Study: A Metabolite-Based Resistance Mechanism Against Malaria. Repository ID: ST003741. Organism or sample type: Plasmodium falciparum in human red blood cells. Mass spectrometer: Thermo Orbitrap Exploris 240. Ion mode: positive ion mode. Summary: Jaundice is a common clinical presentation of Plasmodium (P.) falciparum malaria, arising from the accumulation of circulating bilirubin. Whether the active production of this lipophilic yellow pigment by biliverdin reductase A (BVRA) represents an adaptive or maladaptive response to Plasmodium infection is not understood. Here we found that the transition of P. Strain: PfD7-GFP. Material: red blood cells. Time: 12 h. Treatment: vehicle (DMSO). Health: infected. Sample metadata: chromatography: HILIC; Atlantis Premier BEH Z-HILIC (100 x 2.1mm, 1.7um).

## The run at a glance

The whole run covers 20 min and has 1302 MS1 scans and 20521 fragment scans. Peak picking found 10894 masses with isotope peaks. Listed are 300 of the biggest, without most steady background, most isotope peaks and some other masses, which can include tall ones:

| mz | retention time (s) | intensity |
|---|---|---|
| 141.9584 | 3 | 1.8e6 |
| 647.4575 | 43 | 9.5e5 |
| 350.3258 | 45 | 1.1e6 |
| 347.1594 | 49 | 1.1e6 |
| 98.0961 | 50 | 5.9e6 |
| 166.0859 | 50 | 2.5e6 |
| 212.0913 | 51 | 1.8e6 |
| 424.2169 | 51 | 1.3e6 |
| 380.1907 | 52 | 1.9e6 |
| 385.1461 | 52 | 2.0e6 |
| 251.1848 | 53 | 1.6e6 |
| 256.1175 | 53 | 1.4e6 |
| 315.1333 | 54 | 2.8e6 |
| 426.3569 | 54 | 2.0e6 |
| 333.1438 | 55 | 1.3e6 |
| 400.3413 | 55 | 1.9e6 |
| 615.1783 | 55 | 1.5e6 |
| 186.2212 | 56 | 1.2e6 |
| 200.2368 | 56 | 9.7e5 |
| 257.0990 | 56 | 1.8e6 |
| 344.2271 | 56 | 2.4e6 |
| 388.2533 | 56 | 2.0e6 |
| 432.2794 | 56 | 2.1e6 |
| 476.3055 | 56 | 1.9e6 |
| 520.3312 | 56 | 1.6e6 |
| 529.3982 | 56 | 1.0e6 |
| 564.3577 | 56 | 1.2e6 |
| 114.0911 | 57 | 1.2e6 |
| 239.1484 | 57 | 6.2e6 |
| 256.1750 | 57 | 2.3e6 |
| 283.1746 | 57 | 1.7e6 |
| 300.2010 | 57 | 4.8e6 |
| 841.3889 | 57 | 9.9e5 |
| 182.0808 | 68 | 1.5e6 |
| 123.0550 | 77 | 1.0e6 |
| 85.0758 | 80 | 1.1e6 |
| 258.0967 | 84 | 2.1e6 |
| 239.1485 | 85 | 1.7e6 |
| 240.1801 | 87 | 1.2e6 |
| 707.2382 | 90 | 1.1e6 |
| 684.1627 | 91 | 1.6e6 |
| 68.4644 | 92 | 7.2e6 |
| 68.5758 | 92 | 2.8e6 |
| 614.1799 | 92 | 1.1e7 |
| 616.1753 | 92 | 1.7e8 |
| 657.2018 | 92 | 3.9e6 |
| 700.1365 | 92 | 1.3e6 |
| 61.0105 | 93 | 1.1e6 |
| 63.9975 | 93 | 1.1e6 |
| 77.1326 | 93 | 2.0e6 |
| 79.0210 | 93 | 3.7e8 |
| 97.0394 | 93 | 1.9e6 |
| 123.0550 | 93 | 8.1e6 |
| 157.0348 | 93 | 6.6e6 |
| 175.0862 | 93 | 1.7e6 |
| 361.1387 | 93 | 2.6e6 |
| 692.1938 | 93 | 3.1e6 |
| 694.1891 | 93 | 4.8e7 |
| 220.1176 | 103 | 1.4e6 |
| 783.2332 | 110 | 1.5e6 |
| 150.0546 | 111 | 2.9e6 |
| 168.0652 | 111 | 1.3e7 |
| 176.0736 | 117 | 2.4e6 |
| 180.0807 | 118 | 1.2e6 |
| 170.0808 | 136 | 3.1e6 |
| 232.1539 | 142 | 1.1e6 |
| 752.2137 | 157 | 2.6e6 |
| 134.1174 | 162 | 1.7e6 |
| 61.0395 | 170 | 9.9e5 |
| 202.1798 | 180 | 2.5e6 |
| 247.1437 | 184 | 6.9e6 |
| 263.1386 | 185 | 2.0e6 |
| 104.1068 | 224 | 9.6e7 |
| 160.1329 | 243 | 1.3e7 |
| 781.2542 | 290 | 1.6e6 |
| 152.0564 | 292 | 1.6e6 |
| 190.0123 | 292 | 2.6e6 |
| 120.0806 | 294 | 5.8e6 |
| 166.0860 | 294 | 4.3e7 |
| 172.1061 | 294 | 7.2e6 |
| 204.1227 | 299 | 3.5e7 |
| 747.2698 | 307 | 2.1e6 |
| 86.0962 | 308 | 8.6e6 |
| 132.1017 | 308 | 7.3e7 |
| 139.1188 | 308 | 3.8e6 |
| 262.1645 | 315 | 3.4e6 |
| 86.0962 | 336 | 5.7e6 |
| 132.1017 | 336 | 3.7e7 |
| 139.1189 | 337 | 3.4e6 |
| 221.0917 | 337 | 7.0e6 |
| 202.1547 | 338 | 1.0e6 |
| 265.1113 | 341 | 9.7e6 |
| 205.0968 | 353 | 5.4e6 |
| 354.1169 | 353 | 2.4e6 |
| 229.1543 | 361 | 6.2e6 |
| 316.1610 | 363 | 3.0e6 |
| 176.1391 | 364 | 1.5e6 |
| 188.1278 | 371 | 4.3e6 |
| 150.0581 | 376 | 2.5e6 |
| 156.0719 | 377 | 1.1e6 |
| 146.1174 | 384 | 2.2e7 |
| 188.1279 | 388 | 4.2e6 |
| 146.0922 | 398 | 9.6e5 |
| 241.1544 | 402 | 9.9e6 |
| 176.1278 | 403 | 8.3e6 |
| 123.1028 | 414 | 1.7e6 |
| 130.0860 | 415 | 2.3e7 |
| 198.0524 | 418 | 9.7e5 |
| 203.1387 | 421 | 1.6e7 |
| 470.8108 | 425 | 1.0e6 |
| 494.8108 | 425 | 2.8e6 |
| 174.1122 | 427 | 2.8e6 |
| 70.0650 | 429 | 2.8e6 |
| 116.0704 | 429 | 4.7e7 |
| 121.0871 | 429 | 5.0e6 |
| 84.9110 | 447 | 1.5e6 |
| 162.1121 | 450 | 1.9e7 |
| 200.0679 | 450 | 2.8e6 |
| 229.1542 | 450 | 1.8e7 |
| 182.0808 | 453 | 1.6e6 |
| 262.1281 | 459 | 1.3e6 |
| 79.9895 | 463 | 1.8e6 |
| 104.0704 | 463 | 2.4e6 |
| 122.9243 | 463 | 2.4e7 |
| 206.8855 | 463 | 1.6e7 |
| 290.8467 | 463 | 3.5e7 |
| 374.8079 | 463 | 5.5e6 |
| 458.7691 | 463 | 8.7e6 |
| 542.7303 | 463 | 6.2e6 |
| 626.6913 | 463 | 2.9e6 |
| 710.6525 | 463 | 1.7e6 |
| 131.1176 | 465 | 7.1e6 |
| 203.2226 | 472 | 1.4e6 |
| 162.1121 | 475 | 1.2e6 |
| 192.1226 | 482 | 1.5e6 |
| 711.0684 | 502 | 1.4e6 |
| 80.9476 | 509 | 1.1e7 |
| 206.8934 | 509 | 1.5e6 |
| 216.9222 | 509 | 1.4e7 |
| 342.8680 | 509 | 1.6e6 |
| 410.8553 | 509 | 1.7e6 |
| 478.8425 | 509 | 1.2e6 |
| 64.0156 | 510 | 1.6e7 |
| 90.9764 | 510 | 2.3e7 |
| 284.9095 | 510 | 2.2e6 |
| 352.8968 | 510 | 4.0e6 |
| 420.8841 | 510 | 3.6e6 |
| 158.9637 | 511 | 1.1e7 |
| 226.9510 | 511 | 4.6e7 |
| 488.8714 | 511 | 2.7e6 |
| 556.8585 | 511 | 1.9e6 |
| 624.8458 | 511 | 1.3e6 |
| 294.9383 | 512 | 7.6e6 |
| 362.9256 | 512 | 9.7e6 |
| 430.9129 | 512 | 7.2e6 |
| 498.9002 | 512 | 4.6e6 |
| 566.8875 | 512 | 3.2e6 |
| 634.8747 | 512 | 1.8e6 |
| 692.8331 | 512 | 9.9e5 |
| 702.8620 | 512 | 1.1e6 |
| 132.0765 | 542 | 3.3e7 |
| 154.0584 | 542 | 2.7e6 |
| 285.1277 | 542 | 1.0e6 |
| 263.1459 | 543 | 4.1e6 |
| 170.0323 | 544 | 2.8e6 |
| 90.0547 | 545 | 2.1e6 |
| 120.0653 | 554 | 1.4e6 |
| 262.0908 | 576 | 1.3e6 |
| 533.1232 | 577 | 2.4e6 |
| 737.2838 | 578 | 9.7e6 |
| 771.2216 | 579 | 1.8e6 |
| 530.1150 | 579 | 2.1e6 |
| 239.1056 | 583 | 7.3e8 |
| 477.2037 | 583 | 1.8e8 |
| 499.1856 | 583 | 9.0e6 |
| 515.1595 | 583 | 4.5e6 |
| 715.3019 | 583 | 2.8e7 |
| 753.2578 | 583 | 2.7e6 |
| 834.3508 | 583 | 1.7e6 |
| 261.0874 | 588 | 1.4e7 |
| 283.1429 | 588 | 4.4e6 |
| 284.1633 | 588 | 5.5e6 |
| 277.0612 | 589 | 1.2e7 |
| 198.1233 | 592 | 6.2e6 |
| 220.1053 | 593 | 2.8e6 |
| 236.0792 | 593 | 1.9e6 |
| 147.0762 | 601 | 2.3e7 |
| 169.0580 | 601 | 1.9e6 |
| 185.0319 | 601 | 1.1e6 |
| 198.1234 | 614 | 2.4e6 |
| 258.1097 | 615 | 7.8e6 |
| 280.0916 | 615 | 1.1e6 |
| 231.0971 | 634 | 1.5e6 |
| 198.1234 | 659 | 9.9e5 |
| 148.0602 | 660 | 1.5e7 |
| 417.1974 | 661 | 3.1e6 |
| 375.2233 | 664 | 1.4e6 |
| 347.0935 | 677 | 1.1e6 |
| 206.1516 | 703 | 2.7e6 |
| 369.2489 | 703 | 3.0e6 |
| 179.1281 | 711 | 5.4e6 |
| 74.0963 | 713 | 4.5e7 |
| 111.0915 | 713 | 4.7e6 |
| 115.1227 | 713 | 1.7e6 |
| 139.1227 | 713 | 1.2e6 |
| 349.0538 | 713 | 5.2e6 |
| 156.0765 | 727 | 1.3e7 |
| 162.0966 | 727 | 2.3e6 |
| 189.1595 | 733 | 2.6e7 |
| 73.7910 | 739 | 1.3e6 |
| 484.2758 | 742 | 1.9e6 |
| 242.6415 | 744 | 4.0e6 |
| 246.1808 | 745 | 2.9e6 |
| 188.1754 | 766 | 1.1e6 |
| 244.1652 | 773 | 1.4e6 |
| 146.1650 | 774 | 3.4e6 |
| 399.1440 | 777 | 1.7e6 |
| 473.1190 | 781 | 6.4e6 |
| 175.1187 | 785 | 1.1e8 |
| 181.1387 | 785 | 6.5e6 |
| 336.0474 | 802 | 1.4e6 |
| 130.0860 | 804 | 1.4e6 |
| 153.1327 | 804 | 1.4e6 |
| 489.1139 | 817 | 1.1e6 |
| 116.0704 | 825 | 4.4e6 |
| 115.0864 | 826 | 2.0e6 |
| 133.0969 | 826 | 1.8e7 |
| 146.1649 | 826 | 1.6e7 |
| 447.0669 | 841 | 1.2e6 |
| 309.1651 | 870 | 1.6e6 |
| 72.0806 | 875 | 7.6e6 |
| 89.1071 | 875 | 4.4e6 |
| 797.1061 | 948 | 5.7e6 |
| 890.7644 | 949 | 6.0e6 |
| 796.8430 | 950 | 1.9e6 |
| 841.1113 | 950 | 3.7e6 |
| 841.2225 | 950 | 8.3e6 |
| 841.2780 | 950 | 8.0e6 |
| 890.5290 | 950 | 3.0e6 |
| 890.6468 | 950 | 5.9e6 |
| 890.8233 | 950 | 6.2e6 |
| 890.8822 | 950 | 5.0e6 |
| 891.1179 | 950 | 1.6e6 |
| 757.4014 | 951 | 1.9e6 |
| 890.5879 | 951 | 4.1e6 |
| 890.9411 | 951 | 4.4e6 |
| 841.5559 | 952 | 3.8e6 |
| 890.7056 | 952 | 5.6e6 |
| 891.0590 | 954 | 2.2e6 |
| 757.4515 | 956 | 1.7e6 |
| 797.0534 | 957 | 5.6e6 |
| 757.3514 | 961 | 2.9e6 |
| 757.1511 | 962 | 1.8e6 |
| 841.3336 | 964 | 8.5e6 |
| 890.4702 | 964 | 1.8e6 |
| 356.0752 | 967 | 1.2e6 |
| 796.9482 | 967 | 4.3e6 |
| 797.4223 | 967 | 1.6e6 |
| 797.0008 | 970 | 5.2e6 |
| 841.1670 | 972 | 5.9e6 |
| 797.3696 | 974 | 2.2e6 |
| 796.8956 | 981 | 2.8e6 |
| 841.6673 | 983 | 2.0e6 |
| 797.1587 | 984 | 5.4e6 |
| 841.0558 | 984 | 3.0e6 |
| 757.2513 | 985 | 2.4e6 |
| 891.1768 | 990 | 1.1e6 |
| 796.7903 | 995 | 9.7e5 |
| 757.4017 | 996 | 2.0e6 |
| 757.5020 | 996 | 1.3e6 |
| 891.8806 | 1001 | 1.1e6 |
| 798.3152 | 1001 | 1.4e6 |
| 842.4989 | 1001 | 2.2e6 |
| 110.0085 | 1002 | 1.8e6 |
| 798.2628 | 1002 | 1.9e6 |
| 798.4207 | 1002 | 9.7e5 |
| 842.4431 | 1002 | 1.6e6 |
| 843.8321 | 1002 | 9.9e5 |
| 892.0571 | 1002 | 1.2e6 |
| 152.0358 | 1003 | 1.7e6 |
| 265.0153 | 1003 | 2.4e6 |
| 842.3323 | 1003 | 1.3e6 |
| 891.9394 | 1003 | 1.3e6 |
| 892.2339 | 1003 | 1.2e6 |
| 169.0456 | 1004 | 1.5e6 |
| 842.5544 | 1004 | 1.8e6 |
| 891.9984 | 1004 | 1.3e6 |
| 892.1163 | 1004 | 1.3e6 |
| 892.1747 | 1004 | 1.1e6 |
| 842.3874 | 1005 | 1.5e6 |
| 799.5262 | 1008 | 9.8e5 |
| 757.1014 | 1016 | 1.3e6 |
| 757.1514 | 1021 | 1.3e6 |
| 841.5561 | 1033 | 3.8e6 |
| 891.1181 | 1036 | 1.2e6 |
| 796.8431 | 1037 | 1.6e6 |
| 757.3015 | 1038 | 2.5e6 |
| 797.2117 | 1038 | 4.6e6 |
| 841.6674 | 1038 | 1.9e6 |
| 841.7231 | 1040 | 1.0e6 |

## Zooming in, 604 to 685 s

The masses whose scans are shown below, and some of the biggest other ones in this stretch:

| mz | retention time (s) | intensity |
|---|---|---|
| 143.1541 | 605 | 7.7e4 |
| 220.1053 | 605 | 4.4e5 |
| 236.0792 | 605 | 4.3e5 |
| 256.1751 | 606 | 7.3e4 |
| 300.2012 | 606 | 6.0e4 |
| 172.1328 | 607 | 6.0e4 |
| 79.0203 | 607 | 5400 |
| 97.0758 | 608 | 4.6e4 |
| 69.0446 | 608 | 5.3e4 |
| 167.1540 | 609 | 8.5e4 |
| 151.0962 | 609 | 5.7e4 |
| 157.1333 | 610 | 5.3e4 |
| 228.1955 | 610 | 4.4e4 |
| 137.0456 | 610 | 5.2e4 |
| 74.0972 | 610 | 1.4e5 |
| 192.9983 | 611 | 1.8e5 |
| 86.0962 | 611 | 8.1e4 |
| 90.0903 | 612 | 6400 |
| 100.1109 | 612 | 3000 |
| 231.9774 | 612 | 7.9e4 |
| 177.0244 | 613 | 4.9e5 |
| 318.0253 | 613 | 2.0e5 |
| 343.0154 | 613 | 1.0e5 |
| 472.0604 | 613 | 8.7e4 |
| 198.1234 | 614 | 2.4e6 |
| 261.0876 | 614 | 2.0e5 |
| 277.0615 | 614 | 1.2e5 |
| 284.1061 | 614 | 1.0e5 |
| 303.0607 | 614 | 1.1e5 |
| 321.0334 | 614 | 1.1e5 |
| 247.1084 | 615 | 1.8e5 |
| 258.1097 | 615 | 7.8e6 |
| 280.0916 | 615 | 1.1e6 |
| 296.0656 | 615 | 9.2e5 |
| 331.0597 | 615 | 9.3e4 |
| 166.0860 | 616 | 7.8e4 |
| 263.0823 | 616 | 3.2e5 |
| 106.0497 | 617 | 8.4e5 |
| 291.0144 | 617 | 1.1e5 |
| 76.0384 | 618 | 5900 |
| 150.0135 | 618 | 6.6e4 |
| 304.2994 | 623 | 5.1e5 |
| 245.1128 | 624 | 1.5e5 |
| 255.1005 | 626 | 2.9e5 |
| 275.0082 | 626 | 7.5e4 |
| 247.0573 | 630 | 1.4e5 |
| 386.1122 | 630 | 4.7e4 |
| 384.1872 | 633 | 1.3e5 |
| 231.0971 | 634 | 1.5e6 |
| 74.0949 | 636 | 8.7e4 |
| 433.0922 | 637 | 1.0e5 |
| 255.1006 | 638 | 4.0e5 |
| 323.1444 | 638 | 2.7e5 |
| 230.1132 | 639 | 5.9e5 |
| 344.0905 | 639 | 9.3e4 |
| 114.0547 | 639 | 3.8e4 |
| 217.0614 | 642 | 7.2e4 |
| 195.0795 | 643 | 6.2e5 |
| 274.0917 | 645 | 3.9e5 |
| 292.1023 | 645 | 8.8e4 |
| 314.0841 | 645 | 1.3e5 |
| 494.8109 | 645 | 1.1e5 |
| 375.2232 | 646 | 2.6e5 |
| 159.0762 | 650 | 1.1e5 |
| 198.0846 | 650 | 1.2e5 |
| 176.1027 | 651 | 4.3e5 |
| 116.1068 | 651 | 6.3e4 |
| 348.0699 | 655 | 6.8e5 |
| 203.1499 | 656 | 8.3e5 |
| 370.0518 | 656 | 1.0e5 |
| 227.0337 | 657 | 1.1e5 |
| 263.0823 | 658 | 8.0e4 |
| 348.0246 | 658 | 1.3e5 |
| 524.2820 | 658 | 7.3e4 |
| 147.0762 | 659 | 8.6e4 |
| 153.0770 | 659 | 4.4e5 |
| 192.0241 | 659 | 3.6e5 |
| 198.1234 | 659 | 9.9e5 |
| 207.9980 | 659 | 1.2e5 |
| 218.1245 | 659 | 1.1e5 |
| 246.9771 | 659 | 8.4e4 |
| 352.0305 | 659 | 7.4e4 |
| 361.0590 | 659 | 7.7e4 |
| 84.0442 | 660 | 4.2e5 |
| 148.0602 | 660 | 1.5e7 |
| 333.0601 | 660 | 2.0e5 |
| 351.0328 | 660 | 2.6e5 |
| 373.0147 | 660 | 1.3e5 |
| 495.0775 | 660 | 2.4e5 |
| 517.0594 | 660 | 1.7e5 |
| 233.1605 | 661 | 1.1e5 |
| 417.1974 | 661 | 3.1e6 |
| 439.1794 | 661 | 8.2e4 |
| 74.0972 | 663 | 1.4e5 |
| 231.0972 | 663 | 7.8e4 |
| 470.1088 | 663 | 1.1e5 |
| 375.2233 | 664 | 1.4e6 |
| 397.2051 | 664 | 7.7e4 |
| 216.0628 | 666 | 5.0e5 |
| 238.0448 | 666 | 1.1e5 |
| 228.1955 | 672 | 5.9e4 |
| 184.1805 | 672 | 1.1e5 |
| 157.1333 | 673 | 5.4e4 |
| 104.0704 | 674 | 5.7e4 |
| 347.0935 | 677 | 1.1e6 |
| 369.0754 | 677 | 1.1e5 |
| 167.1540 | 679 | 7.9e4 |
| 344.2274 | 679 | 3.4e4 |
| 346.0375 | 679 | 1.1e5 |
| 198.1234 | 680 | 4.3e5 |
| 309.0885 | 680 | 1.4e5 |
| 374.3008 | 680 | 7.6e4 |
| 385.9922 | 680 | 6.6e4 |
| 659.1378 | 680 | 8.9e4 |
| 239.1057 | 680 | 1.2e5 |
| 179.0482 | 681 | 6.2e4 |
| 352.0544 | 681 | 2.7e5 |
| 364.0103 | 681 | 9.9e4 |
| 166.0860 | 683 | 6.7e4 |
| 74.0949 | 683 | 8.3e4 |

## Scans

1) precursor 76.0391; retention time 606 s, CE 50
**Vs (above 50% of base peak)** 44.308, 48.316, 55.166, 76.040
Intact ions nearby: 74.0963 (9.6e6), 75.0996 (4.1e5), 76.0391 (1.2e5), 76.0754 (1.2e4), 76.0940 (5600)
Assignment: Ion formula probably C2H6NO2+. A better scan would help confirm this. Much of the strong signal is not assigned to this ion.

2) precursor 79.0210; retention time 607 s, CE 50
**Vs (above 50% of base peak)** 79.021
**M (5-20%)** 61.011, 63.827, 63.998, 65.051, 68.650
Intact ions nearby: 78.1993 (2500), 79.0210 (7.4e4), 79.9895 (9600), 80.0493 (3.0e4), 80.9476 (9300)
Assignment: [M+H]+ of C2H6OS; best candidate, uncertain: Dimethyl sulfoxide, C[S+](C)[O-].

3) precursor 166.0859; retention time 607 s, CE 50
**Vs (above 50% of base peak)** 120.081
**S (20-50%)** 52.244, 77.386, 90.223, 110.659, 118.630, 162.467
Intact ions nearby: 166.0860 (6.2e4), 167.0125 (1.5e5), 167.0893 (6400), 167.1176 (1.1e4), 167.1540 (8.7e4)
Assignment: Ion formula C9H12NO2+; adduct and structure open. A better scan would help confirm this. Much of the strong signal is not assigned to this ion.

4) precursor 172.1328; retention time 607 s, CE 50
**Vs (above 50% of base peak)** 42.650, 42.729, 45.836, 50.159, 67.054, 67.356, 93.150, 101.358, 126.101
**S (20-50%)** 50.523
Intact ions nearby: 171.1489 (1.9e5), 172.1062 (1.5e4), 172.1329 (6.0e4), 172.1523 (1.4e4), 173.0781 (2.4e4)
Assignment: Ion formula C9H18NO2+; adduct and structure open. A better scan would help confirm this. Much of the strong signal is not assigned to this ion.

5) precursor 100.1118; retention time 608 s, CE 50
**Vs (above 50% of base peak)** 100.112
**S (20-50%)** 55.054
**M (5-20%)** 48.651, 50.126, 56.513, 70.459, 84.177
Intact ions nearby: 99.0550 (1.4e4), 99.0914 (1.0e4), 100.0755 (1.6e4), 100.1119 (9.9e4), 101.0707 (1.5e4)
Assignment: Ion formula C6H14N+; adduct and structure open. A better scan would help confirm this.

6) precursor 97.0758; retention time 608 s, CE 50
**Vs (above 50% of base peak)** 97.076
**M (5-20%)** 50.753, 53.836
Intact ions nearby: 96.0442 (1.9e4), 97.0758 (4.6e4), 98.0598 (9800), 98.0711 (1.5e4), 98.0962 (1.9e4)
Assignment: Ion formula C5H9N2+; adduct and structure open. A better scan would help confirm this.

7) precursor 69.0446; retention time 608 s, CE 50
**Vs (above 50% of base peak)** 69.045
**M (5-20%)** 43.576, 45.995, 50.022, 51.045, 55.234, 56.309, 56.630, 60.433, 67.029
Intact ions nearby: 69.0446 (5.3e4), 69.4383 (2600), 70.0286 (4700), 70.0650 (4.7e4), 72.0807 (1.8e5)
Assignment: Ion formula C3H5N2+; adduct and structure open. Another ion of the same compound would help confirm this. Much of the strong signal is not assigned to this ion.

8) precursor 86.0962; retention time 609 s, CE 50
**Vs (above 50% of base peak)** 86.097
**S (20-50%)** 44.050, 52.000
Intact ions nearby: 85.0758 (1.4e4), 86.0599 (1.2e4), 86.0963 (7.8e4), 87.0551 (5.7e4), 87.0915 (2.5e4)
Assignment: Ion formula C5H12N+; adduct and structure open. A better scan would help confirm this. Confidence 0.97.
Peak assignments: 44.050 C2H6N+ (C3H6 lost); 86.097 precursor

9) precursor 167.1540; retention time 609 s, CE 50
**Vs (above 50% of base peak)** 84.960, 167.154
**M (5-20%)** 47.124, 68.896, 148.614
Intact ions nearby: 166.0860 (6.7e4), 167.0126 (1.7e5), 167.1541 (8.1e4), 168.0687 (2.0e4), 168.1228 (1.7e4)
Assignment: Reads as inorganic or metal-containing ion. A better scan would help confirm this. Confidence 0.78. The spectrum may be mixed.

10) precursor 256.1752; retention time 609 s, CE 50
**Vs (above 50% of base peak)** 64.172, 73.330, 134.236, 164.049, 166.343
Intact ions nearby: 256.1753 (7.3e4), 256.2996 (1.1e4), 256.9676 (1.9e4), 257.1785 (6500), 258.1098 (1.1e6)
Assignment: Ion formula probably C10H26NO6+. Another ion of the same compound would help confirm this. Much of the strong signal is not assigned to this ion.

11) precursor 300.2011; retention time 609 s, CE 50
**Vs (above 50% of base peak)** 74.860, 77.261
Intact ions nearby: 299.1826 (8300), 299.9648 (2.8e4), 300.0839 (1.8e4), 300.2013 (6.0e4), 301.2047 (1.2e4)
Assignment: Ion formula probably C12H30NO7+. Another ion of the same compound would help confirm this. Much of the strong signal is not assigned to this ion.

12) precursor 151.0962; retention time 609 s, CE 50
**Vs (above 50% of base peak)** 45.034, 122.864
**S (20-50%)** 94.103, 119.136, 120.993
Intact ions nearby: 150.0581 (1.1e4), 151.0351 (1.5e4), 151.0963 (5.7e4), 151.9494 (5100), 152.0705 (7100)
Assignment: Likely formula C6H14O4 ([M+H]+, ion C6H15O4+). Much of the strong signal is not assigned to this ion.

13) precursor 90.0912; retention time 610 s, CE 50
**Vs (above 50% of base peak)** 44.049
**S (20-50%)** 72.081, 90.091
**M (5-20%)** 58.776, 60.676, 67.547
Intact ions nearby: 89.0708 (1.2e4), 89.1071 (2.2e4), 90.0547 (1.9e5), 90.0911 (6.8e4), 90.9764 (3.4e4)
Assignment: Likely formula C4H11NO ([M+H]+, ion C4H12NO+). Confidence 0.99. The spectrum may be mixed.
Structure candidates for C4H11NO [M+H]+, most likely first: Dimethylethanolamine, CN(C)CCO (0.40); 2-(ethylamino)ethanol, CCNCCO (0.12); 3-(methylamino)propan-1-ol, CNCCCO (0.04); other (0.44)
Peak assignments: 44.049 C2H6N+ (C2H6O lost); 72.081 C4H10N+ (H2O lost); 90.091 precursor

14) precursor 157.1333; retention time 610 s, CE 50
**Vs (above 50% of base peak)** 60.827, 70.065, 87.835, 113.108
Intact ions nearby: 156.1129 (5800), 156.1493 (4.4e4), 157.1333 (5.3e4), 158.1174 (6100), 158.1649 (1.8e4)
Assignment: Likely formula C8H16N2O ([M+H]+, ion C8H17N2O+). Confidence 0.88.
Peak assignments: 70.065 C4H8N+ (C4H9NO lost); 113.108 C6H13N2+ (C2H4O lost)

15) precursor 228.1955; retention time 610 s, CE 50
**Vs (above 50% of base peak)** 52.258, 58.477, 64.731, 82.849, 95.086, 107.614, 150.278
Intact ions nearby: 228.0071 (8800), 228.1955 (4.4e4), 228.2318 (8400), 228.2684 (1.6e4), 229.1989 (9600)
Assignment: Ion formula C13H26NO2+; adduct and structure open. A better scan would help confirm this. Much of the strong signal is not assigned to this ion.

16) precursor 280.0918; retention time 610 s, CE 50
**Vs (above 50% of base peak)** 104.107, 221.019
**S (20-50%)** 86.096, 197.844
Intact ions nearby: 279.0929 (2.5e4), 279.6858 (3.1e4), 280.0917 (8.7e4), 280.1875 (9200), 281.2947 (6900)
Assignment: [M+Na]+ of C8H20NO6P; best candidate, uncertain: Glycero-3-phosphocholine, C[N+](C)(C)CCOP(=O)([O-])OCC(O)CO. Confidence 0.51. Class: Glycerophospholipids.
Structure candidates for C8H20NO6P [M+Na]+, most likely first: Glycero-3-phosphocholine, C[N+](C)(C)CCOP(=O)([O-])OCC(O)CO (0.51); beta-glycerylphosphocholine, C[N+](C)(C)CCOP(=O)([O-])OC(CO)CO (0.05); other (0.44)
Peak assignments: 86.096 C5H12N+ (C3H8NaO6P lost); 104.107 C5H14NO+ (C3H6NaO5P lost); 221.019 C5H11NaO6P+ (C3H9N lost)

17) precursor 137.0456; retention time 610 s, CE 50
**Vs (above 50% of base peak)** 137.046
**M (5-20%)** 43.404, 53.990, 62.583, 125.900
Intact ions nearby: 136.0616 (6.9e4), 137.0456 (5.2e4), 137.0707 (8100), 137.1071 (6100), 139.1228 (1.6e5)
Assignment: Ion formula C5H5N4O+; adduct and structure open. A better scan would help confirm this.

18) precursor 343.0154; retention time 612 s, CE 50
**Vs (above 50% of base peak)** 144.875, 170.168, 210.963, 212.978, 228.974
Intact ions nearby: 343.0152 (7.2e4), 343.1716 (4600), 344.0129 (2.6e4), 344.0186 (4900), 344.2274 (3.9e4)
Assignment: Reads as inorganic or metal-containing ion. Confidence 0.65.

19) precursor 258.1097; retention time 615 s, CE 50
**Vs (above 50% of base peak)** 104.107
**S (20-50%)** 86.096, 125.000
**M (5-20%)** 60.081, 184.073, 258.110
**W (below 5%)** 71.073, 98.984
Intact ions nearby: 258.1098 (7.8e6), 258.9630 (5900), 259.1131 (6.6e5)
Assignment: Comes out with scan 16, and together they fit one molecule, C8H20NO6P, as [M+Na]+ there and [M+H]+ here. [M+H]+ of Glycero-3-phosphocholine (C8H20NO6P); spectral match. C[N+](C)(C)CCOP(=O)([O-])OCC(O)CO.
Peak assignments: 60.081 C3H10N+ (C5H11O6P lost); 86.096 C5H12N+ (C3H9O6P lost); 98.984 H4O4P+ (C8H17NO2 lost); 104.107 C5H14NO+ (C3H7O5P lost); 125.000 C2H6O4P+ (C6H15NO2 lost); 184.073 C5H15NO4P+ (C3H6O2 lost); 258.110 precursor

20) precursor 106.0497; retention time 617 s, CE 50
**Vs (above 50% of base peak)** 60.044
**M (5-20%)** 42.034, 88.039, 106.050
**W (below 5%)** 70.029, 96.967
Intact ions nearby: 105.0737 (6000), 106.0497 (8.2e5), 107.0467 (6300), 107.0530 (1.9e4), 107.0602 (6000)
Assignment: Likely SERINE, NC(CO)C(=O)O (C3H7NO3, [M+H]+). Confidence 0.85.
Structure candidates for C3H7NO3 [M+H]+, most likely first: SERINE, NC(CO)C(=O)O (0.85); other (0.15)
Peak assignments: 42.034 C2H4N+ (CH2O2 + H2O lost); 60.044 C2H6NO+ (CH2O2 lost); 88.039 C3H6NO2+ (H2O lost); 106.050 precursor

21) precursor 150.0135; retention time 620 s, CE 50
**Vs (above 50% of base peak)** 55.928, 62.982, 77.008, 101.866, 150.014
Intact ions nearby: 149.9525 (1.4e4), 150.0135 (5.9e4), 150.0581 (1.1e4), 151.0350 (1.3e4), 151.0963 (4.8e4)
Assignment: Comes out with scan 20, and together they fit one molecule, C3H7NO3, as [M+H]+ there and [M+2Na-H]+ here. From this scan alone: Reads as inorganic or metal-containing ion. Confidence 0.65.

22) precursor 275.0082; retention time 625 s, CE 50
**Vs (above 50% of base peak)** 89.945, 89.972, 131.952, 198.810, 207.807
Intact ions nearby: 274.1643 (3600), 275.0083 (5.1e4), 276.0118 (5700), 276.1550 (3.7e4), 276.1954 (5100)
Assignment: Reads as inorganic or metal-containing ion. Confidence 0.65.

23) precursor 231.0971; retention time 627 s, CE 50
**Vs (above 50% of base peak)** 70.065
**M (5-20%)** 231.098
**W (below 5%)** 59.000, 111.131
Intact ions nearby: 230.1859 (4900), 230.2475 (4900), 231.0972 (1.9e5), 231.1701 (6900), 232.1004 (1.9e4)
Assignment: Ion formula C9H15N2O5+; adduct and structure open. Confidence 0.91.
Peak assignments: 70.065 C4H8N+ (C5H7NO5 lost); 231.098 precursor

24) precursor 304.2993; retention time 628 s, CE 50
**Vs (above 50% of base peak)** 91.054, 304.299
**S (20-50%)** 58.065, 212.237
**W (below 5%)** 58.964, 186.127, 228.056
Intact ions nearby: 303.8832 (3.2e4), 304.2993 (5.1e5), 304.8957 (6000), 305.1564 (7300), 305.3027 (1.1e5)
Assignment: Ion formula C21H38N+; adduct and structure open. Confidence 1.00.
Peak assignments: 58.065 C3H8N+; 91.054 C7H7+; 212.237 C14H30N+ (C7H8 lost); 304.299 precursor

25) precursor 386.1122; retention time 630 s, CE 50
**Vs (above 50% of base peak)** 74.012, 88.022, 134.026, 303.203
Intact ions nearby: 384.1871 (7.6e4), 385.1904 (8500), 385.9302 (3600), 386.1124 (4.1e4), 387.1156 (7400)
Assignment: Likely NC(CCSCC1OC(n2cnc3c(O)ncnc32)C(O)C1O)C(=O)O (C14H19N5O6S, [M+H]+). Confidence 0.76.
Structure candidates for C14H19N5O6S [M+H]+, most likely first: NC(CCSCC1OC(n2cnc3c(O)ncnc32)C(O)C1O)C(=O)O (0.76); other (0.24)
Peak assignments: 88.022 C3H6NS+; 134.026 C4H8NO2S+ from *SCCC(N)C(=O)O

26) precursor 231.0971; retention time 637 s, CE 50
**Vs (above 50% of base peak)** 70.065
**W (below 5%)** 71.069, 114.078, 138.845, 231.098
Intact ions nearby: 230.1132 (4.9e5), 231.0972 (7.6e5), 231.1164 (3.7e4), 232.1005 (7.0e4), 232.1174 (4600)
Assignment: Ion formula C9H15N2O5+; adduct and structure open. Confidence 0.97.
Peak assignments: 70.065 C4H8N+ (C5H7NO5 lost); 231.098 precursor

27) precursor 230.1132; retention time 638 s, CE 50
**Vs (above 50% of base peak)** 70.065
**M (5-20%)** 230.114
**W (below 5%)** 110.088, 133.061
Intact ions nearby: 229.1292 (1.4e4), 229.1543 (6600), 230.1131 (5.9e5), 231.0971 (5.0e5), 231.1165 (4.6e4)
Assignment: Ion formula C9H16N3O4+; adduct and structure open. Confidence 0.97.
Structure candidates for C9H15N3O4 [M+H]+, most likely first: Pro-Gly-Gly, O=C(O)CNC(=O)CNC(=O)C1CCCN1 (0.18); other (0.82)
Peak assignments: 70.065 C4H8N+ (C5H8N2O4 lost); 230.114 precursor

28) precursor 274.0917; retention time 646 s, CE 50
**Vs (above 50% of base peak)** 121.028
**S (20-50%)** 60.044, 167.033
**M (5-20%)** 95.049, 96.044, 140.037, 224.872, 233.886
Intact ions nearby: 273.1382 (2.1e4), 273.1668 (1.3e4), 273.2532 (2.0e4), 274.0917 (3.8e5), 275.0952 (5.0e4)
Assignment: Ion formula C11H16NO7+; adduct and structure open. Confidence 1.00.
Peak assignments: 60.044 C2H6NO+; 95.049 C6H7O+ (C5H9NO6 lost); 96.044 C5H6NO+ (C6H10O6 lost); 121.028 C7H5O2+ (C4H11NO5 lost); 167.033 C8H7O4+ (C3H9NO3 lost)

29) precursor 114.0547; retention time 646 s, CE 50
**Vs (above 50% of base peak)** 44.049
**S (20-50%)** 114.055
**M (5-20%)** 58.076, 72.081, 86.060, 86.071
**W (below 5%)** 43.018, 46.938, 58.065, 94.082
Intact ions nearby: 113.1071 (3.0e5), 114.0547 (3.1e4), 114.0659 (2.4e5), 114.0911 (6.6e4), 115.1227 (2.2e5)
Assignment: Ion formula C5H8NO2+; adduct and structure open. Confidence 1.00. The spectrum may be mixed.
Structure candidates, most likely first: N-acetylalanine, CC(=O)NC(C)C(=O)O as [M+H-H2O]+ (0.27); 1-methylpyrrole-2,4-diol, Cn1cc(O)cc1O as [M+H]+ (0.04); other (0.69)
Peak assignments: 43.018 C2H3O+ (C3H5NO lost); 44.049 C2H6N+ (C3H2O2 lost); 58.065 C3H8N+ (C2O2 lost); 86.060 C4H8NO+ (CO lost); 114.055 precursor

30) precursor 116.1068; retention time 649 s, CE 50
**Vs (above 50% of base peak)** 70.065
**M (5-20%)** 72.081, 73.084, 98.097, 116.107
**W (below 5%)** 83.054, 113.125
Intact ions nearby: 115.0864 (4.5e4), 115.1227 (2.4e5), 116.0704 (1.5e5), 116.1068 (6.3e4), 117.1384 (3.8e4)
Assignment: Ion formula C6H14NO+; adduct and structure open. A better scan would help confirm this. Confidence 0.98. The spectrum may be mixed.
Peak assignments: 70.065 C4H8N+ (C2H6O lost); 72.081 C4H10N+ (C2H4O lost); 98.097 C6H12N+ (H2O lost); 116.107 precursor

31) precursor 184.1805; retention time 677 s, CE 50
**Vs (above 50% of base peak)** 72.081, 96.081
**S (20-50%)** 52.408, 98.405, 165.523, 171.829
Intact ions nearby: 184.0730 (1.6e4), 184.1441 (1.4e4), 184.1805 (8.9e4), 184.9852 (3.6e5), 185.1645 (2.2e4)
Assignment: Likely formula C10H21N3 ([M+H]+, ion C10H22N3+). Confidence 0.78.
Peak assignments: 72.081 C4H10N+ (C6H12N2 lost); 96.081 C6H10N+ (C4H12N2 lost)

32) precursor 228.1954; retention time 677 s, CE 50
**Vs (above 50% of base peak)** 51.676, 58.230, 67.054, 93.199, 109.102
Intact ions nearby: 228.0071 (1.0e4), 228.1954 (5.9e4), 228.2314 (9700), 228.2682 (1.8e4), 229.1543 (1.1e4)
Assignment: Ion formula C13H26NO2+; adduct and structure open. A better scan would help confirm this. Much of the strong signal is not assigned to this ion.

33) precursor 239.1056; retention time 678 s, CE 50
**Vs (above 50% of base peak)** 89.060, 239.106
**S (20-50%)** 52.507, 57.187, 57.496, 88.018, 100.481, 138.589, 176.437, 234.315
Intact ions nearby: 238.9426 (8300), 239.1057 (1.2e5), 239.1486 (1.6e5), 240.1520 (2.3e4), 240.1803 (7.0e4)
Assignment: Ion formula C8H19N2O4S+; adduct and structure open. A better scan would help confirm this. The spectrum may be mixed.

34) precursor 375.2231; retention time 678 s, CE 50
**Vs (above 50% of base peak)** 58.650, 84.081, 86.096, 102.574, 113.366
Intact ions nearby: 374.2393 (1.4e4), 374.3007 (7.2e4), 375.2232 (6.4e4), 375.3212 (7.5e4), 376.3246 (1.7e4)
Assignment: Ion formula probably C16H31N4O6+. Confidence 0.54. The spectrum may be mixed.
Structure candidates for C16H30N4O6 [M+H]+, most likely first: Lys-Asp-Ile, CCC(C)C(NC(=O)C(CC(=O)O)NC(=O)C(N)CCCCN)C(=O)O (0.08); leucylaspartyllysine, CC(C)CC(N)C(=O)NC(CC(=O)O)C(=O)NC(CCCCN)C(=O)O (0.07); aspartylleucyllysine, CC(C)CC(NC(=O)C(N)CC(=O)O)C(=O)NC(CCCCN)C(=O)O (0.04); isoleucylaspartyllysine, CCC(C)C(N)C(=O)NC(CC(=O)O)C(=O)NC(CCCCN)C(=O)O (0.04); Lys-Leu-Asp, CC(C)CC(NC(=O)C(N)CCCCN)C(=O)NC(CC(=O)O)C(=O)O (0.04); other (0.73)
Peak assignments: 84.081 C5H10N+; 86.096 C5H12N+

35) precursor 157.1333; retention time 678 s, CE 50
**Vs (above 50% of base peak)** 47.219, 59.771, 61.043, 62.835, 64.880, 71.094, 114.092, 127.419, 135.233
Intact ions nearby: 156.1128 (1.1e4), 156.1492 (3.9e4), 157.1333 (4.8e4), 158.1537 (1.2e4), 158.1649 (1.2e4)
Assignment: Likely formula C8H16N2O ([M+H]+, ion C8H17N2O+). Much of the strong signal is not assigned to this ion.

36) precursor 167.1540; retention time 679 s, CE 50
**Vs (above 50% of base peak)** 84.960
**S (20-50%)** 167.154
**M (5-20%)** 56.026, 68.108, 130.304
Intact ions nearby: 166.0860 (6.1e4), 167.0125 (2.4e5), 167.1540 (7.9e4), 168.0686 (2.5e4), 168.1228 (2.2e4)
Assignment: Reads as inorganic or metal-containing ion. A better scan would help confirm this. Confidence 0.78. The spectrum may be mixed.

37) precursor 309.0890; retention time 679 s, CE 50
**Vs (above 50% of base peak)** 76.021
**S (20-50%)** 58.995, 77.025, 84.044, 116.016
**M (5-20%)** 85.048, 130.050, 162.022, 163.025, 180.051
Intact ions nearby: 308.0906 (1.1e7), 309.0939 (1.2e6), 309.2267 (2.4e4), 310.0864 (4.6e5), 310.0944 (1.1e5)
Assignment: Fragments with one fitting formula: 130.050 C5H8NO3+, 84.044 C4H6NO+. The spectrum may be mixed.

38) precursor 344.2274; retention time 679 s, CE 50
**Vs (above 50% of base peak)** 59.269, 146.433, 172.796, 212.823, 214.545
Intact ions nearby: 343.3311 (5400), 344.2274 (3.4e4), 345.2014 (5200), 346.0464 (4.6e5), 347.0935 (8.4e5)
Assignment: Ion formula probably C14H34NO8+. A better scan would help confirm this. Much of the strong signal is not assigned to this ion.

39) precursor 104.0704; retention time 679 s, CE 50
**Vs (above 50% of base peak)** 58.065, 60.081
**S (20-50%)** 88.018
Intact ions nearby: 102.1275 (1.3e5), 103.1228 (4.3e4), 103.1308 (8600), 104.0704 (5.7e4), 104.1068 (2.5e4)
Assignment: Likely formula C4H9NO2 ([M+H]+, ion C4H10NO2+). Confidence 0.83.
Structure candidates for C4H9NO2 [M+H]+, most likely first: N-Ethylglycine, CCNCC(=O)O (0.32); Dimethylglycine, CN(C)CC(=O)O (0.05); 3-amino-1-hydroxybutan-2-one, CC(N)C(=O)CO (0.03); other (0.60)
Peak assignments: 58.065 C3H8N+ (CH2O2 lost); 60.081 C3H10N+ (CO2 lost)

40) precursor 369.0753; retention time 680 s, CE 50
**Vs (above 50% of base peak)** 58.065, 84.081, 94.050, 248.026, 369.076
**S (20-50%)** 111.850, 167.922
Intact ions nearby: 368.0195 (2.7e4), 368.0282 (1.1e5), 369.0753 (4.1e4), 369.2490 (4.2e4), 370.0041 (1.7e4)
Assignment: Likely formula C10H22N2O7S2 ([M+Na]+, ion C10H22N2NaO7S2+). Another ion of the same compound would help confirm this. Confidence 0.91.
Peak assignments: 58.065 C3H8N+; 84.081 C5H10N+; 94.050 C2H8NO3+; 248.026 C5H14NO6S2+ (C5H8NNaO lost); 369.076 precursor

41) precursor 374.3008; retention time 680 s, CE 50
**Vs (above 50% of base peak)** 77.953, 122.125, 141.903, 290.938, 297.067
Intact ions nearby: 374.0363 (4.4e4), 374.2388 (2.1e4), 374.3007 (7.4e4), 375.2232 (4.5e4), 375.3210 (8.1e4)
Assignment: Ion formula probably C19H40N3O4+. A better scan would help confirm this. Much of the strong signal is not assigned to this ion. The spectrum may be mixed.

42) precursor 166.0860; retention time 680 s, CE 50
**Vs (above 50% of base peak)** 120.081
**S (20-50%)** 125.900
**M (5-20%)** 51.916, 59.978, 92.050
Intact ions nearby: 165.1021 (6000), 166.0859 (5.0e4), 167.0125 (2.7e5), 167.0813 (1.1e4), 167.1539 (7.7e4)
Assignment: Likely formula C9H11NO2 ([M+H]+, ion C9H12NO2+). Confidence 0.83.
Structure candidates for C9H11NO2 [M+H]+, most likely first: Phenylalanine, NC(Cc1ccccc1)C(=O)O (0.14); other (0.86)
Peak assignments: 92.050 C6H6N+ (C3H6O2 lost); 120.081 C8H10N+ (CH2O2 lost)

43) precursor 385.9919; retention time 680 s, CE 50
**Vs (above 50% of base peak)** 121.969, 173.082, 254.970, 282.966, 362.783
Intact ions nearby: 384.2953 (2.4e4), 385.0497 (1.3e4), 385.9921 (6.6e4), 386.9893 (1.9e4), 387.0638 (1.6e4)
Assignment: Reads as inorganic or metal-containing ion. Confidence 0.65.

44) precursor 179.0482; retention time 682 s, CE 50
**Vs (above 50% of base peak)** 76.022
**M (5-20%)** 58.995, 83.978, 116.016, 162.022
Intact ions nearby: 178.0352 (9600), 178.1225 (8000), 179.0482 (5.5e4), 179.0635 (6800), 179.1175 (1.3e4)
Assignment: Ion formula C5H11N2O3S+; adduct and structure open. Confidence 1.00.
Peak assignments: 58.995 C2H3S+ (C3H8N2O3 lost); 76.022 C2H6NS+ (C3H5NO3 lost); 116.016 C4H6NOS+ (CH5NO2 lost); 162.022 C5H8NO3S+ (NH3 lost)

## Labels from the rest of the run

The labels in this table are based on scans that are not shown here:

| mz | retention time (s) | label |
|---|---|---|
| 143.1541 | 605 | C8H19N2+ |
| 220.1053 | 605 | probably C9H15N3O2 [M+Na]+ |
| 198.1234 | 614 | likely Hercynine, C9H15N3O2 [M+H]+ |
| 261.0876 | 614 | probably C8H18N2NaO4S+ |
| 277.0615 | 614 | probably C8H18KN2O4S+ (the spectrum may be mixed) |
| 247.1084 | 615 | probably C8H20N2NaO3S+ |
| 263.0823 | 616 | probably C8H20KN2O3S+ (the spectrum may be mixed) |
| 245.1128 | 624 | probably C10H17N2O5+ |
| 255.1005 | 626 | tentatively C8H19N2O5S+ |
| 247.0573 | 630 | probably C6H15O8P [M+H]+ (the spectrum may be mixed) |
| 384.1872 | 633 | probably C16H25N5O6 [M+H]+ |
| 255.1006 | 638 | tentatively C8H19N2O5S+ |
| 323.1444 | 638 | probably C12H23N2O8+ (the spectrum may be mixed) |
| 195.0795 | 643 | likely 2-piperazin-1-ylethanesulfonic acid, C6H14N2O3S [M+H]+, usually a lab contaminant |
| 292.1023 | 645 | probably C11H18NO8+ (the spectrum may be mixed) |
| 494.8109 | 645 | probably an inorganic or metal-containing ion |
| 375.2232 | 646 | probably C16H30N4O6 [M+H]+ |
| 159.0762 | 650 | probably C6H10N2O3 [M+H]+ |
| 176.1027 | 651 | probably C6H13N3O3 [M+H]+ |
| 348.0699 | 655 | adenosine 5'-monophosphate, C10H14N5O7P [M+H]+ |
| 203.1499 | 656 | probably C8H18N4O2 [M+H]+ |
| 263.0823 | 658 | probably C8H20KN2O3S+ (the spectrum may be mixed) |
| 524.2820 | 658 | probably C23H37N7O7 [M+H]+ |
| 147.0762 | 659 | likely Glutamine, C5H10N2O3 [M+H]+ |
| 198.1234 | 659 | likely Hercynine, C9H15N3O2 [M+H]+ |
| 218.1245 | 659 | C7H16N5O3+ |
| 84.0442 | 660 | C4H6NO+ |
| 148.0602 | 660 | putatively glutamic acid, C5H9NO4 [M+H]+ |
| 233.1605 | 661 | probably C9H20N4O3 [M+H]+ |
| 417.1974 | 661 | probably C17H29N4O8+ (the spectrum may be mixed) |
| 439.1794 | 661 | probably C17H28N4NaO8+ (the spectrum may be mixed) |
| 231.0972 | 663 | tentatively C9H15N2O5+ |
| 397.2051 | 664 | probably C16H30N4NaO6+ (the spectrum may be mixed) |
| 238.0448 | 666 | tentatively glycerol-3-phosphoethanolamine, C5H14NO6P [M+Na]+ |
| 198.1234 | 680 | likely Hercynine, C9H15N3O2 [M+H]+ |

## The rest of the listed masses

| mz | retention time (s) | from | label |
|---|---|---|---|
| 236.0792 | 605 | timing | probably [M+K]+ of the molecule that gives 220.1053 (C9H15N3O2) |
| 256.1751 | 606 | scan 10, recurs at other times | tentatively C10H26NO6+ (the spectrum may be mixed) (perhaps background, or a peak's tail) |
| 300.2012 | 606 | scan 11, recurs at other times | tentatively C12H30NO7+ (the spectrum may be mixed) (perhaps background, or a peak's tail) |
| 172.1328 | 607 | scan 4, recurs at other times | probably C9H18NO2+ (the spectrum may be mixed) (perhaps background, or a peak's tail) |
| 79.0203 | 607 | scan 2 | tentatively Dimethyl sulfoxide, C2H6OS [M+H]+, usually a lab contaminant |
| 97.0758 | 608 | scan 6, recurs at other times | probably C5H9N2+ (perhaps background, or a peak's tail) |
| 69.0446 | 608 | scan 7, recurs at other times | probably C3H5N2+ (the spectrum may be mixed) (perhaps background, or a peak's tail) |
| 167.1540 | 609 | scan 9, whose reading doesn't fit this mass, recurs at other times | unlabelled (perhaps background, or a peak's tail) |
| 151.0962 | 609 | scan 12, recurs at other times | probably C6H14O4 [M+H]+ (the spectrum may be mixed) (perhaps background, or a peak's tail) |
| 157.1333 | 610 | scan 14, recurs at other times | probably C8H16N2O [M+H]+ (perhaps background, or a peak's tail) |
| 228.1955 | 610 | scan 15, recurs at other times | probably C13H26NO2+ (the spectrum may be mixed) (perhaps background, or a peak's tail) |
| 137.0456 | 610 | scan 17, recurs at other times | probably C5H5N4O+ (perhaps background, or a peak's tail) |
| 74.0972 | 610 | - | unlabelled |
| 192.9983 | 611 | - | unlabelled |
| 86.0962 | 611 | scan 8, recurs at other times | probably C5H12N+ (perhaps background, or a peak's tail) |
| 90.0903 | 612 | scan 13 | probably C4H11NO [M+H]+ (the spectrum may be mixed) |
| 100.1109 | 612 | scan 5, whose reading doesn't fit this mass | unlabelled |
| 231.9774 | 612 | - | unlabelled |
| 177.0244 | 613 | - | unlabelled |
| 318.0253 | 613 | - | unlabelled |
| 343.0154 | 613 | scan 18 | probably an inorganic or metal-containing ion |
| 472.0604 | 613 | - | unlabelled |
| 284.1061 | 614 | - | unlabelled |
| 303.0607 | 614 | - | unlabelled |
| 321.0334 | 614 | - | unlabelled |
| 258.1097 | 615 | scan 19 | putatively Glycero-3-phosphocholine, C8H20NO6P [M+H]+ |
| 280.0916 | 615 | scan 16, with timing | probably [M+Na]+ of the molecule that gives 258.1097 (putatively Glycero-3-phosphocholine) |
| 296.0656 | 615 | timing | probably [M+K]+ of the molecule that gives 258.1097 (putatively Glycero-3-phosphocholine) |
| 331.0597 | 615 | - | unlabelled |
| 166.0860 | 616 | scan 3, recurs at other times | probably C9H12NO2+ (the spectrum may be mixed) (perhaps background, or a peak's tail) |
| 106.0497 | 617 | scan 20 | likely SERINE, C3H7NO3 [M+H]+ |
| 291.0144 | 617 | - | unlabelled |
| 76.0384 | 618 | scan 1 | tentatively C2H6NO2+ (the spectrum may be mixed) |
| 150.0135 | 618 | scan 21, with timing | probably [M+2Na-H]+ of the molecule that gives 106.0497 (likely SERINE) |
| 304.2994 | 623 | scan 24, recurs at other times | C21H38N+ (perhaps background, or a peak's tail) |
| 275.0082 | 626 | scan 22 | probably an inorganic or metal-containing ion |
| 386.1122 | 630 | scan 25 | likely NC(CCSCC1OC(n2cnc3c(O)ncnc32)C(O)C1O)C(=O)O, C14H19N5O6S [M+H]+ |
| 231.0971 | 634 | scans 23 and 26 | C9H15N2O5+ |
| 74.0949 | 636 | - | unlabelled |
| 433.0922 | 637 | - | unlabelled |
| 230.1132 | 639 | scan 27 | C9H16N3O4+ |
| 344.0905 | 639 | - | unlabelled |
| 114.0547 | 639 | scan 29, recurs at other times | C5H8NO2+ (the spectrum may be mixed) (perhaps background, or a peak's tail) |
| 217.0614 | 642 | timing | probably [M+Na]+ of the molecule that gives 195.0795 (likely 2-piperazin-1-ylethanesulfonic acid), usually a lab contaminant |
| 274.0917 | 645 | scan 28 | C11H16NO7+ |
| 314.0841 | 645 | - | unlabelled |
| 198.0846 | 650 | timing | probably [M+Na]+ of the molecule that gives 176.1027 (C6H13N3O3) |
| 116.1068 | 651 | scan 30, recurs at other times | probably C6H14NO+ (the spectrum may be mixed) (perhaps background, or a peak's tail) |
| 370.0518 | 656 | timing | probably [M+Na]+ of the molecule that gives 348.0699 (adenosine 5'-monophosphate) |
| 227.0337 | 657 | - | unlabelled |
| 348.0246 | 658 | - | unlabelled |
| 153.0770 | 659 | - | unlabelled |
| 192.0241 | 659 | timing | probably [M+2Na-H]+ of the molecule that gives 148.0602 (putatively glutamic acid) |
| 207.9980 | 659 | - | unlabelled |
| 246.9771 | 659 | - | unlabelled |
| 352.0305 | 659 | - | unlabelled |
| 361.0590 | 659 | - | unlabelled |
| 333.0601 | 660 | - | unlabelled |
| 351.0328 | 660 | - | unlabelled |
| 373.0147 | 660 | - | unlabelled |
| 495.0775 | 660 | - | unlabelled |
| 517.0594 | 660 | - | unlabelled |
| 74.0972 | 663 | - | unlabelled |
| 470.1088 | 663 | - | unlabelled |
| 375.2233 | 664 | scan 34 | tentatively C16H31N4O6+ (the spectrum may be mixed) |
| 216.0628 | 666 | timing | probably [M+H]+ of the molecule that gives 238.0448 (tentatively glycerol-3-phosphoethanolamine) |
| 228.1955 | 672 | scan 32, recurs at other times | probably C13H26NO2+ (the spectrum may be mixed) (perhaps background, or a peak's tail) |
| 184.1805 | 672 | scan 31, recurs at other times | probably C10H21N3 [M+H]+ (perhaps background, or a peak's tail) |
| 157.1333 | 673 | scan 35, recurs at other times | probably C8H16N2O [M+H]+ (the spectrum may be mixed) (perhaps background, or a peak's tail) |
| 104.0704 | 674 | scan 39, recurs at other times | probably C4H9NO2 [M+H]+ (perhaps background, or a peak's tail) |
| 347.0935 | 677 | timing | probably [M+H]+ of the molecule that gives 369.0754 (C10H22N2O7S2) |
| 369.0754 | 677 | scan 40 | probably C10H22N2O7S2 [M+Na]+ |
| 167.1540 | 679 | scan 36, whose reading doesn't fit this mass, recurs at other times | unlabelled (perhaps background, or a peak's tail) |
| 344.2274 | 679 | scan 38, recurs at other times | tentatively C14H34NO8+ (the spectrum may be mixed) (perhaps background, or a peak's tail) |
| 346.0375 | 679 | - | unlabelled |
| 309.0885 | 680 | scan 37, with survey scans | probably an isotope peak of 308.0906 |
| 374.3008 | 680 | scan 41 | tentatively C19H40N3O4+ (the spectrum may be mixed) |
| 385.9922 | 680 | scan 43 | probably an inorganic or metal-containing ion |
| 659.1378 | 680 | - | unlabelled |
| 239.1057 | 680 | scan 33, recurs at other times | probably C8H19N2O4S+ (the spectrum may be mixed) (perhaps background, or a peak's tail) |
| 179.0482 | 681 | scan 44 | C5H11N2O3S+ |
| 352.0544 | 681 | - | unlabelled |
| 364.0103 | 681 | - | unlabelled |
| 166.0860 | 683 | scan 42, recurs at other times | probably C9H11NO2 [M+H]+ (perhaps background, or a peak's tail) |
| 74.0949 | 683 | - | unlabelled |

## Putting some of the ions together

- At 605 s, 2 masses probably come from one molecule, C9H15N3O2: 220.1053 [M+Na]+ and 236.0792 [M+K]+.
- At 615 s, 3 masses probably come from one molecule, putatively Glycero-3-phosphocholine (C8H20NO6P): 258.1097 [M+H]+, 280.0916 [M+Na]+ and 296.0656 [M+K]+.
- At 617 s, 2 masses probably come from one molecule, likely SERINE (C3H7NO3): 106.0497 [M+H]+ and 150.0135 [M+2Na-H]+.
- At 643 s, 2 masses probably come from one molecule, likely 2-piperazin-1-ylethanesulfonic acid (C6H14N2O3S), usually a lab contaminant: 195.0795 [M+H]+ and 217.0614 [M+Na]+.
- At 651 s, 2 masses probably come from one molecule, C6H13N3O3: 176.1027 [M+H]+ and 198.0846 [M+Na]+.
- At 655 s, 2 masses probably come from one molecule, adenosine 5'-monophosphate (C10H14N5O7P): 348.0699 [M+H]+ and 370.0518 [M+Na]+.
- At 660 s, 2 masses probably come from one molecule, putatively glutamic acid (C5H9NO4): 148.0602 [M+H]+ and 192.0241 [M+2Na-H]+.
- At 666 s, 2 masses probably come from one molecule, tentatively glycerol-3-phosphoethanolamine (C5H14NO6P): 238.0448 [M+Na]+ and 216.0628 [M+H]+.
- At 677 s, 2 masses probably come from one molecule, C10H22N2O7S2: 369.0754 [M+Na]+ and 347.0935 [M+H]+.